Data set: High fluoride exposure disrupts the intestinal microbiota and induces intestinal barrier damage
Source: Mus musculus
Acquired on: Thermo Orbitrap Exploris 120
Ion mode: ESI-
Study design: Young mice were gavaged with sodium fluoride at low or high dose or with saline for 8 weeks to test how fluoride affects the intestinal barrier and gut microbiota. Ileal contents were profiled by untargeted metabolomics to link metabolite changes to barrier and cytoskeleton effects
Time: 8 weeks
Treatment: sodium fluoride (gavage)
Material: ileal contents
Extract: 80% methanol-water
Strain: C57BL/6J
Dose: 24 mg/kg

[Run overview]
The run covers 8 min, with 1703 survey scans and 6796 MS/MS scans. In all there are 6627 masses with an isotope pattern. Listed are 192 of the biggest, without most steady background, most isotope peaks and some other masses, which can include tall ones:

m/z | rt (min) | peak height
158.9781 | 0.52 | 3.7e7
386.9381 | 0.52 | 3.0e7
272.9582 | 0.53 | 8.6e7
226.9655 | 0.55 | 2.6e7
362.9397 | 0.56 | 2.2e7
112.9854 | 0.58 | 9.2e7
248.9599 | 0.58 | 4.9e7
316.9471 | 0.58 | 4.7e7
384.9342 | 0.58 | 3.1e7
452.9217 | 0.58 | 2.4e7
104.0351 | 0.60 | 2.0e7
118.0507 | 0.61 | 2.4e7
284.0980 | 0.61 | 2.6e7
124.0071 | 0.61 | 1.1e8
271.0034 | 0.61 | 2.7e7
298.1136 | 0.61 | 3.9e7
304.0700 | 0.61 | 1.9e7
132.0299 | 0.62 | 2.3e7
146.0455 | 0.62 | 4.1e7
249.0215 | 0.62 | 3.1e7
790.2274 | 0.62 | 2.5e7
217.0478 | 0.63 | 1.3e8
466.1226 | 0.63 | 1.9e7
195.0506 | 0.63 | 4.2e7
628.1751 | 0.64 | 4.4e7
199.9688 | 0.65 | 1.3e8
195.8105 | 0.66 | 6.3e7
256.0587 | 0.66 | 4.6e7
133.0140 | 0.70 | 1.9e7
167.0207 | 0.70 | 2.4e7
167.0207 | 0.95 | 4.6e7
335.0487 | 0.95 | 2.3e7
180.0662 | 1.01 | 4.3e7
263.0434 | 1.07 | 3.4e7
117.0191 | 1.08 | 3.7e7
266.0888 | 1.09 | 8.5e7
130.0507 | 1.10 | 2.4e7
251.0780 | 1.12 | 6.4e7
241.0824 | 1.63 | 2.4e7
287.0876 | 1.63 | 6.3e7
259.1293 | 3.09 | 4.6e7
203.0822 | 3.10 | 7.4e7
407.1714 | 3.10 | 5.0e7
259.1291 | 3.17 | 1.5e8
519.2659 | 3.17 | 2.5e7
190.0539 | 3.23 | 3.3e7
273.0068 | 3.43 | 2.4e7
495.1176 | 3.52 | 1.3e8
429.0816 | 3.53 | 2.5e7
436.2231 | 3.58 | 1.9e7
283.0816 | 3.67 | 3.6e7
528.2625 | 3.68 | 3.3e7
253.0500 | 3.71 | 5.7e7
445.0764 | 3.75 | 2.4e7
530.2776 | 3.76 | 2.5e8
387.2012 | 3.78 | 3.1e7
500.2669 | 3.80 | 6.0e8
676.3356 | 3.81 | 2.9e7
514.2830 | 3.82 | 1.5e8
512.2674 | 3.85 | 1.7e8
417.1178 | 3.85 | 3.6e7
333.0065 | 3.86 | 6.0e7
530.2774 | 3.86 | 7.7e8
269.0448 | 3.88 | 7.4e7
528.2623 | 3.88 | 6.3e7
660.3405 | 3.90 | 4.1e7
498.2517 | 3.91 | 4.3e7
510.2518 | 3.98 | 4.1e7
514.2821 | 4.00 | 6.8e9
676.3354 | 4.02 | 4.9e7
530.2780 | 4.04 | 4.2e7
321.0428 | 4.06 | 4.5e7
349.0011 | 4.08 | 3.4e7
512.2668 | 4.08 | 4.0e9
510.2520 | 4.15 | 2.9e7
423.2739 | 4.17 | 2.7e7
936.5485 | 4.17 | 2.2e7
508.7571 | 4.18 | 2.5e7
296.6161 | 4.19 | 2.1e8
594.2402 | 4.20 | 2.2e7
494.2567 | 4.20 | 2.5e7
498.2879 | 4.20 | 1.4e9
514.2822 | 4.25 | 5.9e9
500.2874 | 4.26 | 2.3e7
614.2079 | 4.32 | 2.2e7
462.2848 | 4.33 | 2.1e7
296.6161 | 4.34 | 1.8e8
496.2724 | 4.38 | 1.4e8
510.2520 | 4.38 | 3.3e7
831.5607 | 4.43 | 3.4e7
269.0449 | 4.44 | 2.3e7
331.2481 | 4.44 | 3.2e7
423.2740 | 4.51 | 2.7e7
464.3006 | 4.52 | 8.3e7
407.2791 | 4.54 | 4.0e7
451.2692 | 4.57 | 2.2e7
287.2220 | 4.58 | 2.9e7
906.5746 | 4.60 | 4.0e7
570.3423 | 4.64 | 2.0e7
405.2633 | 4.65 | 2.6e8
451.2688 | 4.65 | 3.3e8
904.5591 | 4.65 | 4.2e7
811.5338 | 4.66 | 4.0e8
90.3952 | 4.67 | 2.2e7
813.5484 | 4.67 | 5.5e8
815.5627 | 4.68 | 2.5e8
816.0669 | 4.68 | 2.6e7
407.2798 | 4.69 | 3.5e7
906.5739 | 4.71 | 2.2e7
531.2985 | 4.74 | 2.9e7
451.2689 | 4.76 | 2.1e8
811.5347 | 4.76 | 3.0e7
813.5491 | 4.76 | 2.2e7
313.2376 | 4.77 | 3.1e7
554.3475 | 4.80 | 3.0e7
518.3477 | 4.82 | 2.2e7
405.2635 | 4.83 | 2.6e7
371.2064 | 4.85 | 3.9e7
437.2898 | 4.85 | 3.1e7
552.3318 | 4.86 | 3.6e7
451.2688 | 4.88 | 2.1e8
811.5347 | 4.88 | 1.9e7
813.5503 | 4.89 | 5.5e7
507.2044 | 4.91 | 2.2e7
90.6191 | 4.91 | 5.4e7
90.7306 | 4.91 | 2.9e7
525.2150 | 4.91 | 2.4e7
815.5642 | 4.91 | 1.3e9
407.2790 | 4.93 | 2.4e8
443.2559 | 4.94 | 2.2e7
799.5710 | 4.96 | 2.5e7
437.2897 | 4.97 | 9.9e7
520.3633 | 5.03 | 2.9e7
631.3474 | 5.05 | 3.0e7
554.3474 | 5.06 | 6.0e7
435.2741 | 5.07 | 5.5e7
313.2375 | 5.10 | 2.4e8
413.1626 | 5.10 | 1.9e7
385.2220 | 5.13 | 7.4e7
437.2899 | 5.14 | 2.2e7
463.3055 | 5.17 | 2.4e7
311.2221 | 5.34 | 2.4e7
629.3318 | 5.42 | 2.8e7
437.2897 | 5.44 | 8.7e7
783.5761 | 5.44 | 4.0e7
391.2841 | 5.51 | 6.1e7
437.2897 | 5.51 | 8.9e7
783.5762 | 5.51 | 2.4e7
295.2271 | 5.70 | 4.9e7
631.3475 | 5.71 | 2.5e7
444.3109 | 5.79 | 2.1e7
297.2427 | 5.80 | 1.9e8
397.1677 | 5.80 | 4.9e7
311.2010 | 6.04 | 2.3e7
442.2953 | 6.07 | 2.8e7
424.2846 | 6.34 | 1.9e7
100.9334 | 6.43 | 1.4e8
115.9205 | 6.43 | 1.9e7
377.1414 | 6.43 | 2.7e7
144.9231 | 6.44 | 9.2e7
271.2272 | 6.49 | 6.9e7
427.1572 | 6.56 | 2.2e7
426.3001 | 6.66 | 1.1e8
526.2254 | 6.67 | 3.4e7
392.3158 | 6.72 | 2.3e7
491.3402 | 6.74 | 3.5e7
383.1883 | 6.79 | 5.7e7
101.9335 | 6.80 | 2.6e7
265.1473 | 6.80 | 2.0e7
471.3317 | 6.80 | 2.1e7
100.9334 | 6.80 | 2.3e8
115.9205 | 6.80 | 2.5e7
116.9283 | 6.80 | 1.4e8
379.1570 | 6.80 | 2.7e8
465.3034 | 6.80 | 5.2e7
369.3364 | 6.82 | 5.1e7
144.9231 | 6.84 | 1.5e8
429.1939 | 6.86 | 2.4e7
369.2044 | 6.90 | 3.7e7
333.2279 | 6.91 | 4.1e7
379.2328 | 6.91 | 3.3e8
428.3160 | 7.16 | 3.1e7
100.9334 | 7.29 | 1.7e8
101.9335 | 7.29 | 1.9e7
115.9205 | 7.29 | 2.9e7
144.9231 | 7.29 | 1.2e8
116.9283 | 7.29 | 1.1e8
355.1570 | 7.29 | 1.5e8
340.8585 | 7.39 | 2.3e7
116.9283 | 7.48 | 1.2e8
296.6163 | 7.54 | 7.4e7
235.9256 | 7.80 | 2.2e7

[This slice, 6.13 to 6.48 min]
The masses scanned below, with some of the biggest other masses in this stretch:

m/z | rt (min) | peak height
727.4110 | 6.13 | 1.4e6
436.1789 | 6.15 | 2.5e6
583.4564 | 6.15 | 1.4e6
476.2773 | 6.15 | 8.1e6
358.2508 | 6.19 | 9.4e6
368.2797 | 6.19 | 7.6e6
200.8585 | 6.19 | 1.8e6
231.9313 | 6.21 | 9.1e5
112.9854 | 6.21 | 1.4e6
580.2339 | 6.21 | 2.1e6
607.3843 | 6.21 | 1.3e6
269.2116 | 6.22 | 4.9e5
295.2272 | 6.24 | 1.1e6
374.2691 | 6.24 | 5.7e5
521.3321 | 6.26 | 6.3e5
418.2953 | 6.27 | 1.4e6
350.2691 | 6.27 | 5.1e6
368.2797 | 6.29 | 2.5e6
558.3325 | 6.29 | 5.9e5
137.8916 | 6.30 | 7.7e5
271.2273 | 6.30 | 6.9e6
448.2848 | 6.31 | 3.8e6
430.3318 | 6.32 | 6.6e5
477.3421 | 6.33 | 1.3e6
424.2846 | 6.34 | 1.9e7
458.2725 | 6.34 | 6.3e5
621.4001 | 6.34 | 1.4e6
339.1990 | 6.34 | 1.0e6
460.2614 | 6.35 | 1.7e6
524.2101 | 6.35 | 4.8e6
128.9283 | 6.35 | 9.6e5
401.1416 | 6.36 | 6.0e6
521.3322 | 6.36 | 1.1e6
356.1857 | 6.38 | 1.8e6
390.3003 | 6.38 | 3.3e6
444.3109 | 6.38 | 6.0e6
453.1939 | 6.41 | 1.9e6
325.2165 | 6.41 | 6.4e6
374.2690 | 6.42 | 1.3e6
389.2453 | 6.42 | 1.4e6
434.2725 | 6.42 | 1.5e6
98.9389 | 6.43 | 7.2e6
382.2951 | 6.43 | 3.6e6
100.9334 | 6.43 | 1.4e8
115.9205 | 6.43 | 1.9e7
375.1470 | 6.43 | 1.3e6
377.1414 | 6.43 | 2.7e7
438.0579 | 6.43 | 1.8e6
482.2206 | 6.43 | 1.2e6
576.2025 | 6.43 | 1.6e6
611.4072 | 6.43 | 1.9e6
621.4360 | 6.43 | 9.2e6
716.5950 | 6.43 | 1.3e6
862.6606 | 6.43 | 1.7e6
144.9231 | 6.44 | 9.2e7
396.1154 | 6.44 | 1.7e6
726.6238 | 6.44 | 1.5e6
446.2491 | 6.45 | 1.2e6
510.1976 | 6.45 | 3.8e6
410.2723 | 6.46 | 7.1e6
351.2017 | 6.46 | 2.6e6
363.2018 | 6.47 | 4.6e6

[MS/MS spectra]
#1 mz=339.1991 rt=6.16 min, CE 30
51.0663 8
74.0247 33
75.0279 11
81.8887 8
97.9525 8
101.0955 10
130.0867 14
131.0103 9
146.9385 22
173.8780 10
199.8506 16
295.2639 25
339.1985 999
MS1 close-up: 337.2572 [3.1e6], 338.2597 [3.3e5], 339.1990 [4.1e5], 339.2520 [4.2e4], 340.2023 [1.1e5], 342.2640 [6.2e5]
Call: Unknown.

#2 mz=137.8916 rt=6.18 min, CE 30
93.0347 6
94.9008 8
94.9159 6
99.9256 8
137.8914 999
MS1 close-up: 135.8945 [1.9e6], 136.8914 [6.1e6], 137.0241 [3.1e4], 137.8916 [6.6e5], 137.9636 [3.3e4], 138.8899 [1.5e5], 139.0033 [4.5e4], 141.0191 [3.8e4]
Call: Reads as inorganic or metal-containing ion. Confidence 0.65.

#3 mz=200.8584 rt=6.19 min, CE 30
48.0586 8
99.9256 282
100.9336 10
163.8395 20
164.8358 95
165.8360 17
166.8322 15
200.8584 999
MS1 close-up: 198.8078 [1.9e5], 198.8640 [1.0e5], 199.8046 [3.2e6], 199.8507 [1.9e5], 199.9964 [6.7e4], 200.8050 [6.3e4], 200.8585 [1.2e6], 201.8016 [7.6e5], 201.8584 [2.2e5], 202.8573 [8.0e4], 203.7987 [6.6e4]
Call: Reads as inorganic or metal-containing ion. Confidence 0.80.

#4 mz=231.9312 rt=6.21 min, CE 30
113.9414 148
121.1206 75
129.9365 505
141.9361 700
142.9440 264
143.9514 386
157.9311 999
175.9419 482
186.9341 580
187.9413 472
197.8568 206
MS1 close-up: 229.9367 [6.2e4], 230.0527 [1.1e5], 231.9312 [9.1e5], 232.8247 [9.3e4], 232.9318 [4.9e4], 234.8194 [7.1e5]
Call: Reads as inorganic or metal-containing ion. Confidence 0.80.

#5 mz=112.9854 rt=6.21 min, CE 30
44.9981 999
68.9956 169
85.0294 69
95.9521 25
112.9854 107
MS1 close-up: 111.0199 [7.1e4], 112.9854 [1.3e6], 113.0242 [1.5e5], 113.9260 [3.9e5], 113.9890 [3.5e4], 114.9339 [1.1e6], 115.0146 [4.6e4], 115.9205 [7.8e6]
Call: The ion is C2F3O2-. Much of the strong signal is not assigned to this ion.

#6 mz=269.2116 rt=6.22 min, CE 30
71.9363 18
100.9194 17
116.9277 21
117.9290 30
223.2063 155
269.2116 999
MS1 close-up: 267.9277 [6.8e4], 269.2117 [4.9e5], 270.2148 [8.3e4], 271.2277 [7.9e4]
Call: The ion is C16H29O3-. Confidence 0.98.
Peak assignments: 223.2063: C15H27O- (loss of CH2O2) | 269.2116: C16H29O3- precursor

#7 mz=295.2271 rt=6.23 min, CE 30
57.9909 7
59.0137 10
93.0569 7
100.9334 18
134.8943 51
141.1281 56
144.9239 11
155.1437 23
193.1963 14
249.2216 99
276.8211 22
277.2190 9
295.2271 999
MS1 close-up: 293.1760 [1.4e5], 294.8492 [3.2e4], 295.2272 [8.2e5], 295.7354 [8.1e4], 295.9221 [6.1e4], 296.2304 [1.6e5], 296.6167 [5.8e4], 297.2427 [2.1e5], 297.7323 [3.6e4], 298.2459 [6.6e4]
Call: The ion is C18H31O3-. Confidence 1.00. Likely class: Fatty Acyls.
Peak assignments: 59.0137: C2H3O2- | 141.1281: C9H17O- | 155.1437: C10H19O- | 193.1963: C14H25- | 249.2216: C17H29O- (loss of CH2O2) | 295.2271: C18H31O3- precursor

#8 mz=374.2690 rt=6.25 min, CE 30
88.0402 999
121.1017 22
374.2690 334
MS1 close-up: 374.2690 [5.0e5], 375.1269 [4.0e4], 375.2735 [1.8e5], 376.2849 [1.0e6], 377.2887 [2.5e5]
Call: Tentatively the lipid FA 20:4 amide of alanine (C23H37NO3, [M-H]-). A better scan would help confirm this. Confidence 0.53.
Peak assignments: 88.0402: C3H6NO2- | 374.2690: C23H36NO3- precursor

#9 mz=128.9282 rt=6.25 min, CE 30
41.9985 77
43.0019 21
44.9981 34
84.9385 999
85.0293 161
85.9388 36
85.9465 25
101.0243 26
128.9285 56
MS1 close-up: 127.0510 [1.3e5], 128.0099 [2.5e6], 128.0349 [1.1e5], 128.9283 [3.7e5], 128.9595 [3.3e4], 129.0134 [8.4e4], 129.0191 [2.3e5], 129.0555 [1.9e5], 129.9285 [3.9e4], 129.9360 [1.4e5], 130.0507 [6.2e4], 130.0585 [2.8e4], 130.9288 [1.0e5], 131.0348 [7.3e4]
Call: Reads as inorganic or metal-containing ion. Confidence 0.80. The spectrum may be mixed.

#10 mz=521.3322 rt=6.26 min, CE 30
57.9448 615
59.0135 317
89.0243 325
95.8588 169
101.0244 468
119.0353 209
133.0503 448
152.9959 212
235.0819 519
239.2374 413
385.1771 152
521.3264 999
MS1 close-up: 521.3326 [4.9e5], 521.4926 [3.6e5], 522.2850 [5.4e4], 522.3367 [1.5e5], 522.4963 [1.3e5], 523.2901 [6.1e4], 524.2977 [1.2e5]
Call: Unknown.

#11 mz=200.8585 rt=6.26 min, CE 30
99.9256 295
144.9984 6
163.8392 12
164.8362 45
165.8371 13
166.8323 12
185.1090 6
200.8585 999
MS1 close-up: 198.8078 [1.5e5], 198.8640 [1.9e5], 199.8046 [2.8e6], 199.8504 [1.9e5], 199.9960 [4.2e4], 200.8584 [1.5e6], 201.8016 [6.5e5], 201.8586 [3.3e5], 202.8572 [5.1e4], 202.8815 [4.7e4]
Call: Reads as inorganic or metal-containing ion. Confidence 0.80.

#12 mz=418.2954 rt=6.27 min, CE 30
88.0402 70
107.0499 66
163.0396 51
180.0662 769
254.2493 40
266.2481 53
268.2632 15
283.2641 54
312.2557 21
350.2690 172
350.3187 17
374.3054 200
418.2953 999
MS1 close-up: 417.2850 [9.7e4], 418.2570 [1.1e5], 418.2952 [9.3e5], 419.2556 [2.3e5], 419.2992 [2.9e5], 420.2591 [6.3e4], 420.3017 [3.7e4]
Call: The ion is C25H40NO4-. Confidence 1.00. Likely class: Carboxylic acids and derivatives.
Peak assignments: 88.0402: C3H6NO2- | 107.0499: C7H7O- | 163.0396: C9H7O3- | 180.0662: C9H10NO3- | 254.2493: C16H32NO- | 266.2481: C17H32NO- | 283.2641: C18H35O2- | 350.2690: C21H36NO3- (loss of C4H4O) | 374.3054: C24H40NO2- (loss of CO2) | 418.2953: C25H40NO4- precursor

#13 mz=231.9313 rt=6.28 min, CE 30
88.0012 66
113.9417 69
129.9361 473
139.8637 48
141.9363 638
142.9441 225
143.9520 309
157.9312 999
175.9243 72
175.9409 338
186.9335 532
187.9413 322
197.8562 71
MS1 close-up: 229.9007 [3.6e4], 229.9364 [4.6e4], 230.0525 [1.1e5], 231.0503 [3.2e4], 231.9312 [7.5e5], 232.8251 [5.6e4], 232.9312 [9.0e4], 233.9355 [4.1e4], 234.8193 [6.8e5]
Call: Reads as inorganic or metal-containing ion. Confidence 0.80.

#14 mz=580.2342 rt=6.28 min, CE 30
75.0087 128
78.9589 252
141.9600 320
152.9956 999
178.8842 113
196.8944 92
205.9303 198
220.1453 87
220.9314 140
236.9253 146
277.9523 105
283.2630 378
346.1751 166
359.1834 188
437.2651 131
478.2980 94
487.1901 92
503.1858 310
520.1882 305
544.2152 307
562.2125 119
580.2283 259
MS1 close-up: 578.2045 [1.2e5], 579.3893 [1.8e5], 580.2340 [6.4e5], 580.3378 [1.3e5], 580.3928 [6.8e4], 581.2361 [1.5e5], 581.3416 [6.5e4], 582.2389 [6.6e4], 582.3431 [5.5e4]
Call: Ranked ion formulas (unconfirmed): C25H43NO10PS-, score 0.09.

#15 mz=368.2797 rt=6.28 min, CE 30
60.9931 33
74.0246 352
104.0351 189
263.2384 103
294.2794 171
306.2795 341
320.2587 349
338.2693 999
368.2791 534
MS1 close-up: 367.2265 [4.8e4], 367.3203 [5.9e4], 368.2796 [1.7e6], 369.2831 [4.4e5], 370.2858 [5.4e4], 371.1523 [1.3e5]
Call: C21H38NO4-; most likely C21H39NO4 as [M-H]-. No structure assigned. Confidence 1.00. Likely class: Carboxylic acids and derivatives.
Peak assignments: 74.0246: C2H4NO2- | 104.0351: C3H6NO3- | 263.2384: C18H31O- | 294.2794: C19H36NO- (loss of C2H2O3) | 306.2795: C20H36NO- (loss of CH2O3) | 320.2587: C20H34NO2- (loss of CH4O2) | 338.2693: C20H36NO3- (loss of CH2O) | 368.2791: C21H38NO4- precursor

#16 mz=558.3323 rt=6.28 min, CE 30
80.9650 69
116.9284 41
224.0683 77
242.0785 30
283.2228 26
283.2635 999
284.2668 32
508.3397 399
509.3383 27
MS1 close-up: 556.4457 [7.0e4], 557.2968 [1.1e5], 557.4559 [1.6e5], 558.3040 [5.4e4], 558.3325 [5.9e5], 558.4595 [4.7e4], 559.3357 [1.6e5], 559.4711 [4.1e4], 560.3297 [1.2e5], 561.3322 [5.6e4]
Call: Probably LPC 18:0, C26H54NO7P, as [M+Cl]-. Confidence 0.85.
Peak assignments: 283.2635: C18H35O2-

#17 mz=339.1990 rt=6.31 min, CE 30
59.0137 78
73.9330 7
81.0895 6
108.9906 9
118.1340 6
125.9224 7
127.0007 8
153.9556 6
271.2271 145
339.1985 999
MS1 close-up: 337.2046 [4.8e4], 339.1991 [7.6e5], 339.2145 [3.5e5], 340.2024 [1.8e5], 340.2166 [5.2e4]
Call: Ranked ion formulas (unconfirmed): C19H31O3S-, score 0.49.

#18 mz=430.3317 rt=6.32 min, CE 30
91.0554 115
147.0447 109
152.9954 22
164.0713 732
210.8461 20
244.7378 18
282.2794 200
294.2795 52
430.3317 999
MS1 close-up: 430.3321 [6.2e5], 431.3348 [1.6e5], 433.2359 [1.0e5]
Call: Likely N-Stearoyl phenylalanine, CCCCCCCCCCCCCCCCCC(=O)NC(Cc1ccccc1)C(=O)O or a close isomer (C27H45NO3, [M-H]-). Confidence 0.79. Likely class: Carboxylic acids and derivatives.
Peak assignments: 91.0554: C7H7- | 147.0447: C9H7O2- | 164.0713: C9H10NO2- | 282.2794: C18H36NO- | 294.2795: C19H36NO- | 430.3317: C27H44NO3- precursor

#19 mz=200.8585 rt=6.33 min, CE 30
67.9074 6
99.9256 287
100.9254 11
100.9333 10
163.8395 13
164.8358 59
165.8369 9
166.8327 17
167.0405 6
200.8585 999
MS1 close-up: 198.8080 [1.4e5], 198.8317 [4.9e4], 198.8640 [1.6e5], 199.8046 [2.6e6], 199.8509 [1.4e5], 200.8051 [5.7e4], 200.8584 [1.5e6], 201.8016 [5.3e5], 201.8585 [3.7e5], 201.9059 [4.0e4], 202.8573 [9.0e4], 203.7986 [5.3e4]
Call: Reads as inorganic or metal-containing ion. Confidence 0.80.

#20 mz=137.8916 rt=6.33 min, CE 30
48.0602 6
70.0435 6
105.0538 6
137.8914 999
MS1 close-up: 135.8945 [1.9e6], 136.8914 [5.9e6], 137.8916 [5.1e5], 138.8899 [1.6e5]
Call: Reads as inorganic or metal-containing ion. A better scan would help confirm this. Confidence 0.78.

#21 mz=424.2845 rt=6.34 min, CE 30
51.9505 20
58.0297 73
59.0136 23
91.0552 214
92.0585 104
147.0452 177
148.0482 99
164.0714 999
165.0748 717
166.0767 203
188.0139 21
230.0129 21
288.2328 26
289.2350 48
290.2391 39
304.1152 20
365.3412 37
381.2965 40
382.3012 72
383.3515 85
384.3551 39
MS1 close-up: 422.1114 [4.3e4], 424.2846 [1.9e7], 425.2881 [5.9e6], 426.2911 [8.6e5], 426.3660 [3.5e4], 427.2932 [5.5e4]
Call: No confident match or formula.

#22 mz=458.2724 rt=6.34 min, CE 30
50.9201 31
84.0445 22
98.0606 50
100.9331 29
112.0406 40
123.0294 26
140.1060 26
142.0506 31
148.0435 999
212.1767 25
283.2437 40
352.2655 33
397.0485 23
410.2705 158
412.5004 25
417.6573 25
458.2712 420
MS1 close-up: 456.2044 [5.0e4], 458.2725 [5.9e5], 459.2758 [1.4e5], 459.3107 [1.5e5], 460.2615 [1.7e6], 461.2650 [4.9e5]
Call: C27H40NO3S-; most likely C27H41NO3S as [M-H]-. No structure assigned. Confidence 0.83. Likely class: Carboxylic acids and derivatives.
Peak assignments: 98.0606: C5H8NO- | 148.0435: C5H10NO2S- | 458.2712: C27H40NO3S- precursor

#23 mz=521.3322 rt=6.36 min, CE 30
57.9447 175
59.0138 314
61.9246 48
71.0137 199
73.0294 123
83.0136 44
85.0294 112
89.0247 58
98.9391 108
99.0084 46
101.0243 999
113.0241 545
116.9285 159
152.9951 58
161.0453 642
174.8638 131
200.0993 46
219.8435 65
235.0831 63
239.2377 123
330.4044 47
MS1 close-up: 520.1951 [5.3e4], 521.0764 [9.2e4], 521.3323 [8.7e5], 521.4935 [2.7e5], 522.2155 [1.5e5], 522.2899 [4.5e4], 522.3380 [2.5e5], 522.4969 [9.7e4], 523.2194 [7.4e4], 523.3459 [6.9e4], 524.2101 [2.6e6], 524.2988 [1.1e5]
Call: Ion formula probably C26H49O10-. Confidence 0.67.
Peak assignments: 59.0138: C2H3O2- | 71.0137: C3H3O2- | 73.0294: C3H5O2- | 83.0136: C4H3O2- | 85.0294: C4H5O2- | 89.0247: C3H5O3- | 99.0084: C4H3O3- | 101.0243: C4H5O3- | 113.0241: C5H5O3- | 161.0453: C6H9O5- | 239.2377: C16H31O-

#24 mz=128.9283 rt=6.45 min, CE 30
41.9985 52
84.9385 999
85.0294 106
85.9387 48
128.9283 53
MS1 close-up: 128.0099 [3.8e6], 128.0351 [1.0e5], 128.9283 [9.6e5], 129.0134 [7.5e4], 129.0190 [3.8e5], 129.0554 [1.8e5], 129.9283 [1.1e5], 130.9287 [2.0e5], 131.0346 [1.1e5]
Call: Reads as inorganic or metal-containing ion. Confidence 0.80.

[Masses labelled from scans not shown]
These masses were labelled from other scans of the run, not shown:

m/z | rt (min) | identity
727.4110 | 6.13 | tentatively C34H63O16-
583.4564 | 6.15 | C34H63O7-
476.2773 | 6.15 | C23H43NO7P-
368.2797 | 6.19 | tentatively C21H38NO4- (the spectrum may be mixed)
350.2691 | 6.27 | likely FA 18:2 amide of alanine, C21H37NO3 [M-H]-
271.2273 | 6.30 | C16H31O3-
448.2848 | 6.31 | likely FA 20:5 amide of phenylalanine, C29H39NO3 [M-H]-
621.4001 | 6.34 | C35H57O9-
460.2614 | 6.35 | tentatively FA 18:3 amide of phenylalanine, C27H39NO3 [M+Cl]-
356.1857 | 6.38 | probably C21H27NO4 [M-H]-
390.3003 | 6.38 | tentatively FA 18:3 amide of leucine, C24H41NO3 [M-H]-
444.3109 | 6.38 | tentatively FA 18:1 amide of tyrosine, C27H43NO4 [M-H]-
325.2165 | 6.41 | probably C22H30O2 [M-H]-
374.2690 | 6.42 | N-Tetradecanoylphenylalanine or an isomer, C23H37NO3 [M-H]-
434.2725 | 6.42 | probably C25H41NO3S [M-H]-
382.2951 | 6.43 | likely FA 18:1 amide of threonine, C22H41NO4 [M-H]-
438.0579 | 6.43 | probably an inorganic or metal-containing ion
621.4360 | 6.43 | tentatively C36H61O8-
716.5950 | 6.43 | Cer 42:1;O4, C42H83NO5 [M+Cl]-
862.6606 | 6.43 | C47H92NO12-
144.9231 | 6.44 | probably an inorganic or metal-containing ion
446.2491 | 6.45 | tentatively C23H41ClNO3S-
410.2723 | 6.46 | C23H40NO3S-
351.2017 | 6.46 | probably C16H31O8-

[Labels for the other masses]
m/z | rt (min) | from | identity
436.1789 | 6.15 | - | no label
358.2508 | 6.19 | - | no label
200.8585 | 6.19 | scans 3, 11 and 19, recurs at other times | probably an inorganic or metal-containing ion (perhaps background, or a peak's tail)
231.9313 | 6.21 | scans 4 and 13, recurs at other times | probably an inorganic or metal-containing ion (perhaps background, or a peak's tail)
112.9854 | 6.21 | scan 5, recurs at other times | probably C2F3O2- (the spectrum may be mixed) (perhaps background, or a peak's tail)
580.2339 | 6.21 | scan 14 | no label
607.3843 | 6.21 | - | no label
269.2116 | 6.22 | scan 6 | C16H29O3-
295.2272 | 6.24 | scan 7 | C18H31O3-
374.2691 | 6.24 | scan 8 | tentatively FA 20:4 amide of alanine, C23H37NO3 [M-H]-
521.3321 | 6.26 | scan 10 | no label
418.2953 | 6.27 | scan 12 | C25H40NO4-
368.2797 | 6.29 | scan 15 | probably C21H39NO4 [M-H]-
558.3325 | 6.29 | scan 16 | likely LPC 18:0, C26H54NO7P [M+Cl]-
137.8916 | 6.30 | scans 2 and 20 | probably an inorganic or metal-containing ion
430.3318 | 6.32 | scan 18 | likely N-Stearoyl phenylalanine or an isomer, C27H45NO3 [M-H]-
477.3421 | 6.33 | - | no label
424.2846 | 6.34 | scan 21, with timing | probably [M-H]- of the molecule that gives 460.2614 (tentatively FA 18:3 amide of phenylalanine)
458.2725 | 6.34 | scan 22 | probably C27H41NO3S [M-H]-
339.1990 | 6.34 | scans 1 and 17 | no label
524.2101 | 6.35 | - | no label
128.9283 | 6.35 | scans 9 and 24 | probably an inorganic or metal-containing ion
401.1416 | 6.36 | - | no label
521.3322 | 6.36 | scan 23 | tentatively C26H49O10-
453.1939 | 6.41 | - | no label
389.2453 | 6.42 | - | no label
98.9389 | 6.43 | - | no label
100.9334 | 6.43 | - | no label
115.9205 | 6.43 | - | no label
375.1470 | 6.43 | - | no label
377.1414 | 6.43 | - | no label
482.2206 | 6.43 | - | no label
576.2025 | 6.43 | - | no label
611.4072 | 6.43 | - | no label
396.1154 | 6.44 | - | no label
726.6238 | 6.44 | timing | probably [M+HCOO]- of the molecule that gives 716.5950 (Cer 42:1;O4)
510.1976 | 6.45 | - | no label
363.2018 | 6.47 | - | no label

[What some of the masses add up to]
- At 6.35 min, 2 masses probably come from one molecule, tentatively FA 18:3 amide of phenylalanine (C27H39NO3): 460.2614 [M+Cl]- and 424.2846 [M-H]-.
- At 6.43 min, 2 masses probably come from one molecule, Cer 42:1;O4 (C42H83NO5): 716.5950 [M+Cl]- and 726.6238 [M+HCOO]-.